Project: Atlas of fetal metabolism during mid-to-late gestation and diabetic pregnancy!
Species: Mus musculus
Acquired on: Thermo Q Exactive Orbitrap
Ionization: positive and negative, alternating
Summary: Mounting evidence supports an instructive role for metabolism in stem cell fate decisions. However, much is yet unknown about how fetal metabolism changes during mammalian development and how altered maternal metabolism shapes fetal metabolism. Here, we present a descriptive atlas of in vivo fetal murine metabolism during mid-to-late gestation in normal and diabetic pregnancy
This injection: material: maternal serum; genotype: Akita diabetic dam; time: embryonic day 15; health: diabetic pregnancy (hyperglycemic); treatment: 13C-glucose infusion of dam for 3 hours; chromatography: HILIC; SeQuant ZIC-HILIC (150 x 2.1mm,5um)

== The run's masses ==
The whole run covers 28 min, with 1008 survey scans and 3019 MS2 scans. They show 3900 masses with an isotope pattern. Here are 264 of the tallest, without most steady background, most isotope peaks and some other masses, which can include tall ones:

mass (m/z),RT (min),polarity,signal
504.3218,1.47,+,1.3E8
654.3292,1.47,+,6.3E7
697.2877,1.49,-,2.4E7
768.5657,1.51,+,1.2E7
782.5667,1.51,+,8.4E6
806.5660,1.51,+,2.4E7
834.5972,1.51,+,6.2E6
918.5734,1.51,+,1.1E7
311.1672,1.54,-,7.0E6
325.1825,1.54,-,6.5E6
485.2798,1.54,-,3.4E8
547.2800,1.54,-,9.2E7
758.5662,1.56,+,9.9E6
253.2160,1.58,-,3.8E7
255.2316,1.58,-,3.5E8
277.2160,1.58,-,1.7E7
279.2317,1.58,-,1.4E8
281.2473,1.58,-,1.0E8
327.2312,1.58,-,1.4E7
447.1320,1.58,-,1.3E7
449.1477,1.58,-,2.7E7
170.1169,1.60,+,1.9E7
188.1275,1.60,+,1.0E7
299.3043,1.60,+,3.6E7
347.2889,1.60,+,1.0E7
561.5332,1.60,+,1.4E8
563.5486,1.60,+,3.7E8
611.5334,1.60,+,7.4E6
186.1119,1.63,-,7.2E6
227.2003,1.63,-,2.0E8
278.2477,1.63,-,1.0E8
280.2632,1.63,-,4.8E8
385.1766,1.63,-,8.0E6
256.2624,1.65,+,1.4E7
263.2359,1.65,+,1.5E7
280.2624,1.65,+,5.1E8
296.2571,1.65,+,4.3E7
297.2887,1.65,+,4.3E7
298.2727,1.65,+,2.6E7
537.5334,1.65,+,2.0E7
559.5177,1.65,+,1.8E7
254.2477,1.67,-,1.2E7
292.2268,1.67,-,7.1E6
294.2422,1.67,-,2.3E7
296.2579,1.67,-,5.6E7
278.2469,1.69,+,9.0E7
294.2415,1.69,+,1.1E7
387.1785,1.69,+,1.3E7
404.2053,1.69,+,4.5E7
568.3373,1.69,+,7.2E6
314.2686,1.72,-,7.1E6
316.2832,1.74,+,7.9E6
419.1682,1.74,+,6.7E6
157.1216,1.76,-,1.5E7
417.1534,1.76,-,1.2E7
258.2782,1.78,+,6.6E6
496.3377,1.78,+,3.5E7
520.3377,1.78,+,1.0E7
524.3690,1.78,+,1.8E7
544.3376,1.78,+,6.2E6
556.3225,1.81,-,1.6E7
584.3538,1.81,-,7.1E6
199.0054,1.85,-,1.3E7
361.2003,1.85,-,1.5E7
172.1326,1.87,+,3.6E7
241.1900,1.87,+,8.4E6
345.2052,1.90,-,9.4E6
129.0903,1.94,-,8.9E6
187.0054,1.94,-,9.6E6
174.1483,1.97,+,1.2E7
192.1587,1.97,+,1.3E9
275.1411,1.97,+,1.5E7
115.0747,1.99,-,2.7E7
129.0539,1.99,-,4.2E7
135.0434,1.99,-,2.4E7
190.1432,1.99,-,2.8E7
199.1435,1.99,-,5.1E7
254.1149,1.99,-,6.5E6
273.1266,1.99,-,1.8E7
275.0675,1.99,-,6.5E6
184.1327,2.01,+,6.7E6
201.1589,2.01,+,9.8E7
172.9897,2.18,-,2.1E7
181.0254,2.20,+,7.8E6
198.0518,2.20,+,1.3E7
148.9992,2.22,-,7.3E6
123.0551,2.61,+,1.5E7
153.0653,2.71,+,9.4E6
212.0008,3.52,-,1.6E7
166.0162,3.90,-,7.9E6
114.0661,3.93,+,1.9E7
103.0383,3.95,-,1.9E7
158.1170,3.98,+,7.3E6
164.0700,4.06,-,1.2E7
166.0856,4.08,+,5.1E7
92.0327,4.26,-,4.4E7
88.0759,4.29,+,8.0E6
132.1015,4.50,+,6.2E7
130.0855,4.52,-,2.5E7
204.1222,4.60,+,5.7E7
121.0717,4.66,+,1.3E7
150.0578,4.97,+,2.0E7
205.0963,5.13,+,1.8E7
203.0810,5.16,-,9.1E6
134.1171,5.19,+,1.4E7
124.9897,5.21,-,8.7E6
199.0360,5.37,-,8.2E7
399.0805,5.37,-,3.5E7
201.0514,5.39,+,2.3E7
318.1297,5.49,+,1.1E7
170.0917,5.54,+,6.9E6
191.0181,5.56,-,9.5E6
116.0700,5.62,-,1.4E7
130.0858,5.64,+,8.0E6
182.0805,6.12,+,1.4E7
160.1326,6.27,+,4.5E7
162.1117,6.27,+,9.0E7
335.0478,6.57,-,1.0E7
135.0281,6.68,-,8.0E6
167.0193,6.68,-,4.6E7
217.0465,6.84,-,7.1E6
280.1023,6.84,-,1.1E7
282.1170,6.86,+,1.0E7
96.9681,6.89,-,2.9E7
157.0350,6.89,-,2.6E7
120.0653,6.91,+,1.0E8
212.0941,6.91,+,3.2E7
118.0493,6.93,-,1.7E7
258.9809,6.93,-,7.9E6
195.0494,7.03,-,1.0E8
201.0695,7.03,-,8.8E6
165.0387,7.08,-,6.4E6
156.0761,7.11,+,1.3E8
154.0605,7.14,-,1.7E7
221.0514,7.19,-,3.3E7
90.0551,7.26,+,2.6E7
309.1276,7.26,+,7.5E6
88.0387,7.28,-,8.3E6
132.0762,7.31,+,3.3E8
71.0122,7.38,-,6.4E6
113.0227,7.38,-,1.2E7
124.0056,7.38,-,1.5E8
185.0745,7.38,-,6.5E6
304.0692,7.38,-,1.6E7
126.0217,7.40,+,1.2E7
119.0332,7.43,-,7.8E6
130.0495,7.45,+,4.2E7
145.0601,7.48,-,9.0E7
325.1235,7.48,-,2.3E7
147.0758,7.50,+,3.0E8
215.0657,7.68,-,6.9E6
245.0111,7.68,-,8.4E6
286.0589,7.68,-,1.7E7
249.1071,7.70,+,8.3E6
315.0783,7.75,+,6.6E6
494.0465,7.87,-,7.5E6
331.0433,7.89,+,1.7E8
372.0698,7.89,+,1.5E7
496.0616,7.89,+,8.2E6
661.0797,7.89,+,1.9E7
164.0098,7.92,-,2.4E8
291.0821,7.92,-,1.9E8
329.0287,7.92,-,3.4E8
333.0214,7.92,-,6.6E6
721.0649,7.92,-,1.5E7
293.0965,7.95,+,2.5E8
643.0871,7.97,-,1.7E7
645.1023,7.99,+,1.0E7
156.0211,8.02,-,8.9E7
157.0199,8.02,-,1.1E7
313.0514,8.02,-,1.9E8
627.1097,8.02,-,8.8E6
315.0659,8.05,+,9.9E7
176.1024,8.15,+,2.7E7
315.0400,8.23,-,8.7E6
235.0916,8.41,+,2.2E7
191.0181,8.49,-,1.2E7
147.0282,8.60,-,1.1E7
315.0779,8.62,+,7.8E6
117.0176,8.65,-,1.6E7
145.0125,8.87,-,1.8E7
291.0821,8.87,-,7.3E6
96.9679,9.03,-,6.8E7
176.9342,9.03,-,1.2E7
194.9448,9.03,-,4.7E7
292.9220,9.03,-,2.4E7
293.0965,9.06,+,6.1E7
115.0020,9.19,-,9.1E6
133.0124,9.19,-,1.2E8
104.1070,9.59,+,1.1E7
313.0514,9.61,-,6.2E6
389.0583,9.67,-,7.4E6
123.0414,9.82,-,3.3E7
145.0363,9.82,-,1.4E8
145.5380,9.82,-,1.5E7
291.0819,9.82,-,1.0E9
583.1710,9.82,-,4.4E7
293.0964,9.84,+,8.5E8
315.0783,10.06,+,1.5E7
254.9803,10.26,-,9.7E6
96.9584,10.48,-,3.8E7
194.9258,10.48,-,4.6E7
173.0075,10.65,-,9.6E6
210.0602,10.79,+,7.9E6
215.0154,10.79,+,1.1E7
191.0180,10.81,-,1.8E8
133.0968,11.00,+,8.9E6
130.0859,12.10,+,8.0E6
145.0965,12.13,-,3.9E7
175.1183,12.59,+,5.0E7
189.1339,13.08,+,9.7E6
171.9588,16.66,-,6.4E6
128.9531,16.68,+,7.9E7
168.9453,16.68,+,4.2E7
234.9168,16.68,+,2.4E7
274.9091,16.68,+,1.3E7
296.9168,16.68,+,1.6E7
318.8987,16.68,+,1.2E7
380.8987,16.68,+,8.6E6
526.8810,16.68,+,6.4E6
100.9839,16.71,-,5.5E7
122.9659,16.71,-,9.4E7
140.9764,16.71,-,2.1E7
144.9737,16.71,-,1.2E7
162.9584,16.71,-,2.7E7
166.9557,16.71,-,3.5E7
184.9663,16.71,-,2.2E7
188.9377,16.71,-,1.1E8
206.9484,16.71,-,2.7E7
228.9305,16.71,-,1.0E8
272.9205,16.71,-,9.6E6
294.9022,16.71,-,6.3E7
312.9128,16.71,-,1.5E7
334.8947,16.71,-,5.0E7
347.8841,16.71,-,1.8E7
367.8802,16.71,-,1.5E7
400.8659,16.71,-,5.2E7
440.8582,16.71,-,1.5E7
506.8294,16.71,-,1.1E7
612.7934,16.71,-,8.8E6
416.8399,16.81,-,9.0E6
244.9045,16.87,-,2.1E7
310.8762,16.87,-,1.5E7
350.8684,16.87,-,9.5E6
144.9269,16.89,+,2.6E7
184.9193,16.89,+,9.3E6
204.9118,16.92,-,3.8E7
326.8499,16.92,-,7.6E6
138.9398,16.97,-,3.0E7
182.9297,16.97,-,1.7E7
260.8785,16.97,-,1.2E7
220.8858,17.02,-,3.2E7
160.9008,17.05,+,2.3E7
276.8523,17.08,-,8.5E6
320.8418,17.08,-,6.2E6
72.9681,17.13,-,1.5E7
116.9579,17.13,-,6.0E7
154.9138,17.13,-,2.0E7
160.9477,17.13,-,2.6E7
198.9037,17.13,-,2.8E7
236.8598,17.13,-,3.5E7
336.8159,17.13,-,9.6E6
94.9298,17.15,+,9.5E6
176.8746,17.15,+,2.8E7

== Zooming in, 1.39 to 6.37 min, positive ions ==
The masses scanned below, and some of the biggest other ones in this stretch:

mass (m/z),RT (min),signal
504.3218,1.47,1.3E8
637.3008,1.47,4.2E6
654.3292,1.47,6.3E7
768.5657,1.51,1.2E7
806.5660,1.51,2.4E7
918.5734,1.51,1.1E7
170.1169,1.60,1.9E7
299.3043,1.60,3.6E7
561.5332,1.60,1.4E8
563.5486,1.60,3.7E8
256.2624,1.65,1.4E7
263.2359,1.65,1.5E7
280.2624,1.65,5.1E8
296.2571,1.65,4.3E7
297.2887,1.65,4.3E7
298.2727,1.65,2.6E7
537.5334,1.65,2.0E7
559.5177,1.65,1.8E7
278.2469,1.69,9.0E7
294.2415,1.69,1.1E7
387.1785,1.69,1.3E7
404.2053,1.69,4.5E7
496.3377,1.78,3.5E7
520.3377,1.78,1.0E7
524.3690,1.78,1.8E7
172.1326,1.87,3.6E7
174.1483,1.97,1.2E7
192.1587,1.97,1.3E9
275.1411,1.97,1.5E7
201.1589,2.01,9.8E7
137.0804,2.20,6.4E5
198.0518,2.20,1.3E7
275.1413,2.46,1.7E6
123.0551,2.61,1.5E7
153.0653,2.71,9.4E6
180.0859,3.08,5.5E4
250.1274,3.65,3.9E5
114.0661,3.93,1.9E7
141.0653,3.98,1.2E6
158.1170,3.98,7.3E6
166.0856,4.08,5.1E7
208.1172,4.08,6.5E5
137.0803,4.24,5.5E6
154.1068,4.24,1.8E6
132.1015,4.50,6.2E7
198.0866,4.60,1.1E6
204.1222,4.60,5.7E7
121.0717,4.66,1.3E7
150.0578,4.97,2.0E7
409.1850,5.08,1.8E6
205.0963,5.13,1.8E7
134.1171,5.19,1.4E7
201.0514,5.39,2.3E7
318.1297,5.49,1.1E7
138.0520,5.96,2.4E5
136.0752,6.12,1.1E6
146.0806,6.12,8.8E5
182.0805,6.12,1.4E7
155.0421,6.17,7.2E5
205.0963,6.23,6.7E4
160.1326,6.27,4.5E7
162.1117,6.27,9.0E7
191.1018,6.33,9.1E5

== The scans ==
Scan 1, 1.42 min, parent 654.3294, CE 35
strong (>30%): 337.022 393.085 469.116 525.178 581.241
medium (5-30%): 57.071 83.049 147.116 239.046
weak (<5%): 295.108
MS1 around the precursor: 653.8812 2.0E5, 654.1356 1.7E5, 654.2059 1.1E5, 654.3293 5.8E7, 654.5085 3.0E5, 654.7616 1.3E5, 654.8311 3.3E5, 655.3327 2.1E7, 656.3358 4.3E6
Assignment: Fragment formulas: 581.241 C29H43O8P2+, 525.178 C25H35O8P2+, 337.022 C11H15O8P2+. Likely CC(C)(C)c1ccc(OP2(=O)OCC3(CO2)COP(=O)(Oc2ccc(C(C)(C)C)cc2C(C)(C)C)OC3)c(C(C)(C)C)c1 (C33H50O8P2, [M+NH4]+). Class: Organic phosphoric acids and derivatives.
Chance of each structure for C33H50O8P2 [M+NH4]+: CC(C)(C)c1ccc(OP2(=O)OCC3(CO2)COP(=O)(Oc2ccc(C(C)(C)C)cc2C(C)(C)C)OC3)c(C(C)(C)C)c1: 72% | none of these: 28%

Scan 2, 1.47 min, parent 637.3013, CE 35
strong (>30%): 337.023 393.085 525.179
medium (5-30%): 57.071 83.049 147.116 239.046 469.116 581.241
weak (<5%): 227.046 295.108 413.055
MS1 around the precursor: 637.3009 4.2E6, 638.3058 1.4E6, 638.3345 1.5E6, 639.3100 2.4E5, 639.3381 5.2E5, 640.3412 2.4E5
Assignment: Elutes with scan 1, and the two masses fit one molecule, C33H50O8P2, as [M+NH4]+ there and [M+H]+ here. Neutral losses: C4H8 to 581.241. Assigned product ions: 525.179 C25H35O8P2+, 469.116 C21H27O8P2+, 393.085 C15H23O8P2+, 337.023 C11H15O8P2+. Tentatively CC(C)(C)c1ccc(OP2(=O)OCC3(CO2)COP(=O)(Oc2ccc(C(C)(C)C)cc2C(C)(C)C)OC3)c(C(C)(C)C)c1 (C33H50O8P2, [M+H]+).
Chance of each structure for C33H50O8P2 [M+H]+: CC(C)(C)c1ccc(OP2(=O)OCC3(CO2)COP(=O)(Oc2ccc(C(C)(C)C)cc2C(C)(C)C)OC3)c(C(C)(C)C)c1: 64% | none of these: 36%

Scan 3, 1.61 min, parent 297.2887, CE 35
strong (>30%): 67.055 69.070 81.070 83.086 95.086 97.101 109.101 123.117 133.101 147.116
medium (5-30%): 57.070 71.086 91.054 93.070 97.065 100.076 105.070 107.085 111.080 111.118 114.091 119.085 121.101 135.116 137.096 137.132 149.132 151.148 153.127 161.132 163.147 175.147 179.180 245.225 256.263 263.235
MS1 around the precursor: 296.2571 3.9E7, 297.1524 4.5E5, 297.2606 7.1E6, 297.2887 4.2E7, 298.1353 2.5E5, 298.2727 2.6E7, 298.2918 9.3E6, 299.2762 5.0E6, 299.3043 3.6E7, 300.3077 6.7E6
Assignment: A weak lead: FA 18:2 amide, C18H33NO, [M+NH4]+. This ion alone may not settle the call.

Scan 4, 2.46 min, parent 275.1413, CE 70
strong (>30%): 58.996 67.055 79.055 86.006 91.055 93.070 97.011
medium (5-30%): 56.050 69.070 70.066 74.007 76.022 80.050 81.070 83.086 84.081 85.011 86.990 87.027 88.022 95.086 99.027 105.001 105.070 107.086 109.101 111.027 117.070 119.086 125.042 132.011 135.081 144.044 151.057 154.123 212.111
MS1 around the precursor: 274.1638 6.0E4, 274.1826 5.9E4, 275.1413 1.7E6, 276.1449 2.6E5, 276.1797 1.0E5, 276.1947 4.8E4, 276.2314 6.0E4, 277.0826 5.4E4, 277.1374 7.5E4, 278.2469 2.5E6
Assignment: Peaks explained: 97.011 C5H5S+, 93.070 C7H9+, 91.055 C7H7+, 86.006 C3H4NS+. C12H23N2O3S+; most likely C12H22N2O3S as [M+H]+. No structure assigned.
Chance of each structure for C12H22N2O3S [M+H]+: NC(=O)CCCCCCCC1NC(C(=O)O)CS1 (in silico): 19% | none of these: 81%

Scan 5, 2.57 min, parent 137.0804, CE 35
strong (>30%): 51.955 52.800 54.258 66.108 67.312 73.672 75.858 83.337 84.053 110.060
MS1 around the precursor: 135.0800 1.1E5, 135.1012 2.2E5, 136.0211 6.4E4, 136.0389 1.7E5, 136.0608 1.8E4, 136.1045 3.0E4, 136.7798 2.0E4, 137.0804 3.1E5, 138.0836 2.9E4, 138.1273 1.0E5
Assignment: Ion formula probably C5H13O4+. Much of the strong signal is not assigned to this ion.

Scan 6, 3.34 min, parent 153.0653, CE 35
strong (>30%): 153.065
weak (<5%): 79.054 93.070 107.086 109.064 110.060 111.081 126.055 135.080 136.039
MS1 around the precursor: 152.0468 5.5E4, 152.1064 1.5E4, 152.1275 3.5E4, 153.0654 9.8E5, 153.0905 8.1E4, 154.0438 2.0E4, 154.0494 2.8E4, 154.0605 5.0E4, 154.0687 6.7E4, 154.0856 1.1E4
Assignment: C7H9N2O2+; most likely C7H8N2O2 as [M+H]+. No structure assigned.
Chance of each structure for C7H8N2O2 [M+H]+: 1,5,6,7-tetrahydrocyclopenta[d]pyrimidine-2,4-dione, O=c1[nH]c2c(c(=O)[nH]1)CCC2: 16% | N1-Methyl-2-pyridone-5-carboxamide, Cn1cc(C(N)=O)ccc1=O: 14% | none of these: 70%

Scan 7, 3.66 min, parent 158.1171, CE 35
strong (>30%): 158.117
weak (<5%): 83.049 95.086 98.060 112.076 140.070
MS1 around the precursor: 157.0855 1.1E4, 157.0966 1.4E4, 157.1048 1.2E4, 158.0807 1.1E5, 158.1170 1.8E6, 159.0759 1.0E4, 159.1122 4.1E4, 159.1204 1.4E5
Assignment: Neutral losses: C2H6O to 112.076. Assigned product ions: 112.076 C6H10NO+, 98.060 C5H8NO+, 95.086 C7H11+. C8H16NO2+; most likely C8H15NO2 as [M+H]+. No structure assigned.

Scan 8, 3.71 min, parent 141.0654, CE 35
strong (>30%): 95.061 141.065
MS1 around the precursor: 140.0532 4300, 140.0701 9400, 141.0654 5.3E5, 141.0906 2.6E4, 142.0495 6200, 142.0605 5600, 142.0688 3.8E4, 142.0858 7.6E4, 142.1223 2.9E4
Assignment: C6H9N2O2+; most likely C6H8N2O2 as [M+H]+. No structure assigned.
Chance of each structure for C6H8N2O2 [M+H]+: Methylimidazoleacetic acid, Cn1cnc(CC(=O)O)c1: 26% | none of these: 74%

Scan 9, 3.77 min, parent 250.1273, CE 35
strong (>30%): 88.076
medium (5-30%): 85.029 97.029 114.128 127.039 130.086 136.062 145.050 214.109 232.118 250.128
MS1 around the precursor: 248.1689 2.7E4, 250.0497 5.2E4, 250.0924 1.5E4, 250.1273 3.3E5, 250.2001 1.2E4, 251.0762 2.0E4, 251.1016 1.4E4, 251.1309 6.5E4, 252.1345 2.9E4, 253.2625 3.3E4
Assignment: Fragment formulas: 88.076 C4H10NO+, 85.029 C4H5O2+. C10H20NO6+; most likely C10H19NO6 as [M+H]+. No structure assigned.
Chance of each structure for C10H19NO6 [M+H]+: 2-(hydroxymethyl)-6-morpholin-4-yloxane-3,4,5-triol, OCC1OC(N2CCOCC2)C(O)C(O)C1O: 9% | N-[3,4,5-trihydroxy-6-(hydroxymethyl)oxan-2-yl]butanamide, CCCC(=O)NC1OC(CO)C(O)C(O)C1O: 3% | none of these: 88%

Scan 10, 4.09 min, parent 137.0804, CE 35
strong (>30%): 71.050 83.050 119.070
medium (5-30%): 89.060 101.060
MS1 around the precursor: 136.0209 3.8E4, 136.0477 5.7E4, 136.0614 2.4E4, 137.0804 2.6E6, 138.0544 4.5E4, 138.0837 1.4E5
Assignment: Fragments: 119.070 C5H11O3+, 71.050 C4H7O+. The ion is C5H13O4+.

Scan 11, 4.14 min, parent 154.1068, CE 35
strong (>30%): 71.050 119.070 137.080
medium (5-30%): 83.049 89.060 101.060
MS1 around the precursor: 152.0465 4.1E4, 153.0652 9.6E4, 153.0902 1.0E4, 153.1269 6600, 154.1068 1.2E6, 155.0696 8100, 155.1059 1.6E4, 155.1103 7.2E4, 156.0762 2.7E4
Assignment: Neutral losses: NH3 to 137.080, H2O + NH3 to 119.070. Assigned ions: 137.080 C5H13O4+, 119.070 C5H11O3+, 101.060 C5H9O2+, 89.060 C4H9O2+, 83.049 C5H7O+, 71.050 C4H7O+. Likely Pentaerythritol, OCC(CO)(CO)CO (C5H12O4, [M+NH4]+). Class: Organooxygen compounds.
Chance of each structure for C5H12O4 [M+NH4]+: Pentaerythritol, OCC(CO)(CO)CO: 74% | 2-Methylerythritol, CC(O)(CO)C(O)CO: 3% | none of these: 23%

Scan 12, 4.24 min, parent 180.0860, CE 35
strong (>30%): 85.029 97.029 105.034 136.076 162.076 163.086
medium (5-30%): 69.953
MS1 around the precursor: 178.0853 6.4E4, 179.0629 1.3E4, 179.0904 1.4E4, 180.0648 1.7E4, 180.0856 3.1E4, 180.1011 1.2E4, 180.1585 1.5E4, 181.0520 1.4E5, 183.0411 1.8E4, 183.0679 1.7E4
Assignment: Neutral losses: H2O to 162.076. Assigned ions: 162.076 C6H12NO4+, 97.029 C5H5O2+, 85.029 C4H5O2+. C6H14NO5+; most likely C6H13NO5 as [M+H]+. No structure assigned. The spectrum may be mixed.

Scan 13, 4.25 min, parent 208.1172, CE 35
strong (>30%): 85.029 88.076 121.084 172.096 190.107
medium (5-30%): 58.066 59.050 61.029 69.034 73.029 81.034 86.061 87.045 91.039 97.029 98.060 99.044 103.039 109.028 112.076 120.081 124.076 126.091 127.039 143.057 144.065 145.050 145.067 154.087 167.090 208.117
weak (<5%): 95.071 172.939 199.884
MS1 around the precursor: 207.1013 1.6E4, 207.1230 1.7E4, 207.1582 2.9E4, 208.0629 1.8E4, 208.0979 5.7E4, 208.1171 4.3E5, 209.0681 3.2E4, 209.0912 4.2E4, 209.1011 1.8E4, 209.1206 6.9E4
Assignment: Fragments: 190.107 C8H16NO4+, 88.076 C4H10NO+. C8H18NO5+; most likely C8H17NO5 as [M+H]+. No structure assigned. Class: Organooxygen compounds.
Chance of each structure for C8H17NO5 [M+H]+: 2-(ethylamino)-6-(hydroxymethyl)oxane-3,4,5-triol, CCNC1OC(CO)C(O)C(O)C1O: 15% | 3-(ethylamino)-6-(hydroxymethyl)oxane-2,4,5-triol, CCNC1C(O)OC(CO)C(O)C1O: 9% | 2-(ethylamino)-3,4,5,6-tetrahydroxyhexanal, CCNC(C=O)C(O)C(O)C(O)CO: 5% | none of these: 71%

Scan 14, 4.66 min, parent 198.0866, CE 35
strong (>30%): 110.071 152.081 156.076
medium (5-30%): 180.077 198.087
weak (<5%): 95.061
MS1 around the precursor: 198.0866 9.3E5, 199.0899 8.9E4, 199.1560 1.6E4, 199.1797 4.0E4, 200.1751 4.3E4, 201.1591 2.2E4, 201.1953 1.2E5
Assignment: Losses: C2H2O (ketene) to 156.076, CH2O2 (formic acid (or H2O + CO)) to 152.081. Characteristic ions: 110.071 histidine immonium. [M+H]+, C8H11N3O3, CC(=O)NC(Cc1cnc[nH]1)C(=O)O, N-Acetylhistidine [level 2]

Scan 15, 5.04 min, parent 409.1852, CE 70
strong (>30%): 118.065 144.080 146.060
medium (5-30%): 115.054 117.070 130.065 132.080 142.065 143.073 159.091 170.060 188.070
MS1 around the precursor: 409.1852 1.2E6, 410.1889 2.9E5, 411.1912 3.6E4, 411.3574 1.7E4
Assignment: Assigned product ions: 146.060 C9H8NO+, 144.080 C10H10N+, 118.065 C8H8N+. The ion is C22H25N4O4+.

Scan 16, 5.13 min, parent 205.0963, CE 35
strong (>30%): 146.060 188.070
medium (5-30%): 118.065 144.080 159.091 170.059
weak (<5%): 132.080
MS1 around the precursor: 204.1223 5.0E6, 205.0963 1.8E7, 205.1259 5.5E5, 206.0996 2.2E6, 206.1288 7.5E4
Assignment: The precursor loses H3N (ammonia) to 188.070. Level 2: Tryptophan | C11H12N2O2 | [M+H]+ | NC(Cc1c[nH]c2ccccc12)C(=O)O Could also be O=C(O)CNCc1c[nH]c2ccccc12.

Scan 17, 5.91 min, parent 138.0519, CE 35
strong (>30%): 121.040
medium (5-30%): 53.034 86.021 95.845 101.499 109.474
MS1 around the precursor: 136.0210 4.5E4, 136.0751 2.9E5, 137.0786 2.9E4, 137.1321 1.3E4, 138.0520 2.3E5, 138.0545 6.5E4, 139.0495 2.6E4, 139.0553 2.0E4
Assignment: Ion formula probably C5H9NNaO2+. This ion alone may not settle the call. Much of the strong signal is not assigned to this ion.

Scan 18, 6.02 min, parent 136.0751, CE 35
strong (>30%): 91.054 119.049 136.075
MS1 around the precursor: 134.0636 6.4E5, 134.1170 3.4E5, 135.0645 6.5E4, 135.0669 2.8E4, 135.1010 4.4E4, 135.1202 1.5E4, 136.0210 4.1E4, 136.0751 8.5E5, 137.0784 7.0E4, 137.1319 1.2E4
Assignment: The ion is C8H10NO+.

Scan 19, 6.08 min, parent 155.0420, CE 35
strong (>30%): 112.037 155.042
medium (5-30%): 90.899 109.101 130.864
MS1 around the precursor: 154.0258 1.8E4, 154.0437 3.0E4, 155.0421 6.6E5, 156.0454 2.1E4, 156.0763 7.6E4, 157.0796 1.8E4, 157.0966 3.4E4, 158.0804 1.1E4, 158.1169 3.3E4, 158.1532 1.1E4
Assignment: Neutral losses: HNCO to 112.037. C4H8N2NaO3+; most likely C4H8N2O3 as [M+Na]+. No structure assigned. This scan alone may not settle the call.
Chance of each structure for C4H8N2O3 [M+Na]+: 2-(carbamoylamino)propanoic acid, CC(NC(N)=O)C(=O)O: 10% | N-Carbamoylsarcosine, CN(CC(=O)O)C(N)=O: 4% | none of these: 86%

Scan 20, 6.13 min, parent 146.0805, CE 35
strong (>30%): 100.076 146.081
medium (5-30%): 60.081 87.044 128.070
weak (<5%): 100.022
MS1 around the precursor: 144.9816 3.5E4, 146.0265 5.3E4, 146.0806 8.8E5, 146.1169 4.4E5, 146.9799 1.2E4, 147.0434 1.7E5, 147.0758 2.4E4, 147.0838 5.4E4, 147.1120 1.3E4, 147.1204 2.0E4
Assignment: Assigned product ions: 100.076 C5H10NO+, 87.044 C4H7O2+. C6H12NO3+; most likely C6H11NO3 as [M+H]+. No structure assigned. Class: Carboxylic acids and derivatives.
Chance of each structure for C6H11NO3 [M+H]+: CN1CC(O)CC1C(=O)O: 11% | O=C(O)C1CCC(O)CN1: 3% | none of these: 86%

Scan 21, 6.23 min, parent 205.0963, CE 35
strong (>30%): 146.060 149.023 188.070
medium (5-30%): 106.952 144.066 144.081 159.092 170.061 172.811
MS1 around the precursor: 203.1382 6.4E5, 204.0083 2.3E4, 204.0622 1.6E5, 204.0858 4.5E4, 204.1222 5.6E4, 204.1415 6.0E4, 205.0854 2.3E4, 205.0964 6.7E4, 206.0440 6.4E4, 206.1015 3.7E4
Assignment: Neutral losses: NH3 to 188.070, CH2O2 to 159.092. Low-mass fragments fit 159.092 C10H11N2+, 144.081 C10H10N+, 144.066 C6H10NO3+.

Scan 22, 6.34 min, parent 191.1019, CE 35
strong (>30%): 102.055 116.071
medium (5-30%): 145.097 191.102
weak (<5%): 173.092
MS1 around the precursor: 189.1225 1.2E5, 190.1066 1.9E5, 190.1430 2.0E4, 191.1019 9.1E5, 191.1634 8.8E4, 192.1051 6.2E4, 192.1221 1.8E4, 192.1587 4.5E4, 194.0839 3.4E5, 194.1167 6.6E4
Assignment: Peaks explained: 173.092 C7H13N2O3+, 145.097 C6H13N2O2+, 116.071 C5H10NO2+, 102.055 C4H8NO2+. C7H15N2O4+; most likely C7H14N2O4 as [M+H]+. No structure assigned. Class: Carboxylic acids and derivatives.
Chance of each structure for C7H14N2O4 [M+H]+: 2-[2-[carboxymethyl(methyl)amino]ethylamino]acetic acid, CN(CCNCC(=O)O)CC(=O)O (in silico): 11% | CC(NCCNCC(=O)O)C(=O)O (in silico): 6% | none of these: 83%

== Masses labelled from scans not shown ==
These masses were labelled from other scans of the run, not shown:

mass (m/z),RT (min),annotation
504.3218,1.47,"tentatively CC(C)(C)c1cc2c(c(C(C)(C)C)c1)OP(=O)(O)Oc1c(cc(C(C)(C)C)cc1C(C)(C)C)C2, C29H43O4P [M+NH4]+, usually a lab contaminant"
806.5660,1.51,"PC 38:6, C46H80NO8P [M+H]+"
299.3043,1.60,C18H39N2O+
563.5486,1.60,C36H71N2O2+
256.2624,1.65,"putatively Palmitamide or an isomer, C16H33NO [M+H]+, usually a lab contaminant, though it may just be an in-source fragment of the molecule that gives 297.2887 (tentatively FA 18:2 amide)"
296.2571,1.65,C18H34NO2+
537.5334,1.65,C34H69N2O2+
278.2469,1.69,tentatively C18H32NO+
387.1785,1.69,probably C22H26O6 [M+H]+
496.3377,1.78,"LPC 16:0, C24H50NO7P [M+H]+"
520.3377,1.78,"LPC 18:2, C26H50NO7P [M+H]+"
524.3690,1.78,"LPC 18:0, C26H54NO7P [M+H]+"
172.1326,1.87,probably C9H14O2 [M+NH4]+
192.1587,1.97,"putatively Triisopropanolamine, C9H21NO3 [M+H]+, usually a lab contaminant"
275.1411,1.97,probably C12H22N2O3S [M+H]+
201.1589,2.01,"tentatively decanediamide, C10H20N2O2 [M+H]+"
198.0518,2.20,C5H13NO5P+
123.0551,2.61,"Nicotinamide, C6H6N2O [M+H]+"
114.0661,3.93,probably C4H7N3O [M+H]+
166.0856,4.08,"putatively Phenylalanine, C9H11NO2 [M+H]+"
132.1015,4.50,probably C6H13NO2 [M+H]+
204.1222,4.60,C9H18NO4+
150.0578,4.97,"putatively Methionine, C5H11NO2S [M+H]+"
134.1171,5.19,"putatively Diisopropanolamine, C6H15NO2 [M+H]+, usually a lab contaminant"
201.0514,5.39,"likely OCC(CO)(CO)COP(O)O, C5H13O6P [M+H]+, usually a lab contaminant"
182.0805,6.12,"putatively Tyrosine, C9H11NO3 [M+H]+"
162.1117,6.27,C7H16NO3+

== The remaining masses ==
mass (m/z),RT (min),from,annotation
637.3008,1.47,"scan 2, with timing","probably [M+H]+ of the molecule that gives 654.3292 (C33H50O8P2), usually a lab contaminant"
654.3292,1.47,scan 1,"likely CC(C)(C)c1ccc(OP2(=O)OCC3(CO2)COP(=O)(Oc2ccc(C(C)(C)C)cc2C(C)(C)C)OC3)c(C(C)(C)C)c1, C33H50O8P2 [M+NH4]+, usually a lab contaminant"
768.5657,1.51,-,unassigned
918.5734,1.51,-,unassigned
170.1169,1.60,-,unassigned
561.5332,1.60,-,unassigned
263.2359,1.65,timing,probably [M+H-NH3]+ of the molecule that gives 297.2887 (tentatively FA 18:2 amide)
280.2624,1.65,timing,probably [M+H]+ of the molecule that gives 297.2887 (tentatively FA 18:2 amide)
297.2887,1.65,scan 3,"tentatively FA 18:2 amide, C18H33NO [M+NH4]+"
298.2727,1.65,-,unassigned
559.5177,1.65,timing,probably [2M+H]+ of the molecule that gives 297.2887 (tentatively FA 18:2 amide)
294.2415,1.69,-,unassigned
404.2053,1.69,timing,probably [M+NH4]+ of the molecule that gives 387.1785 (C22H26O6)
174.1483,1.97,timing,"probably [M+H-H2O]+ of the molecule that gives 192.1587 (putatively Triisopropanolamine), usually a lab contaminant"
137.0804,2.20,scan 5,tentatively C5H13O4+ (the spectrum may be mixed)
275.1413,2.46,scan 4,probably C12H22N2O3S [M+H]+
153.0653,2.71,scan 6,probably C7H8N2O2 [M+H]+
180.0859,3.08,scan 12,probably C6H13NO5 [M+H]+ (the spectrum may be mixed)
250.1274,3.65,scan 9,probably C10H19NO6 [M+H]+
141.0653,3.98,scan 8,probably C6H8N2O2 [M+H]+
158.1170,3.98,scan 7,probably C8H15NO2 [M+H]+
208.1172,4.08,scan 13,probably C8H17NO5 [M+H]+
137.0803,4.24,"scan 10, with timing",probably [M+H]+ of the molecule that gives 154.1068 (likely Pentaerythritol)
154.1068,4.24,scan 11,"likely Pentaerythritol, C5H12O4 [M+NH4]+"
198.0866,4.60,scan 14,"putatively N-Acetylhistidine, C8H11N3O3 [M+H]+"
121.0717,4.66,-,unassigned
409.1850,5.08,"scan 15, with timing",probably [2M+H]+ of the molecule that gives 205.0963 (putatively Tryptophan or an isomer)
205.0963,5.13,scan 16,"putatively Tryptophan or an isomer, C11H12N2O2 [M+H]+"
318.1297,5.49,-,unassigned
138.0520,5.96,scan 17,tentatively C5H9NNaO2+ (the spectrum may be mixed)
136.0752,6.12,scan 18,C8H10NO+
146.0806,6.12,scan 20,probably C6H11NO3 [M+H]+
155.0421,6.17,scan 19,probably C4H8N2O3 [M+Na]+
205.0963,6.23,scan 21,unassigned
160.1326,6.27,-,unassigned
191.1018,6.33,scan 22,probably C7H14N2O4 [M+H]+

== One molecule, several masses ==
- At 1.47 min, 2 masses probably come from one molecule, likely CC(C)(C)c1ccc(OP2(=O)OCC3(CO2)COP(=O)(Oc2ccc(C(C)(C)C)cc2C(C)(C)C)OC3)c(C(C)(C)C)c1 (C33H50O8P2), usually a lab contaminant: 654.3292 [M+NH4]+ and 637.3008 [M+H]+.
- At 1.65 min, 4 masses probably come from one molecule, tentatively FA 18:2 amide (C18H33NO): 297.2887 [M+NH4]+, 280.2624 [M+H]+, 559.5177 [2M+H]+ and 263.2359 [M+H-NH3]+.
- At 1.69 min, 2 masses probably come from one molecule, C22H26O6: 387.1785 [M+H]+ and 404.2053 [M+NH4]+.
- At 1.97 min, 2 masses probably come from one molecule, putatively Triisopropanolamine (C9H21NO3), usually a lab contaminant: 192.1587 [M+H]+ and 174.1483 [M+H-H2O]+.
- At 4.24 min, 2 masses probably come from one molecule, likely Pentaerythritol (C5H12O4): 154.1068 [M+NH4]+ and 137.0803 [M+H]+.
- At 5.13 min, 2 masses probably come from one molecule, putatively Tryptophan or an isomer (C11H12N2O2): 205.0963 [M+H]+ and 409.1850 [2M+H]+.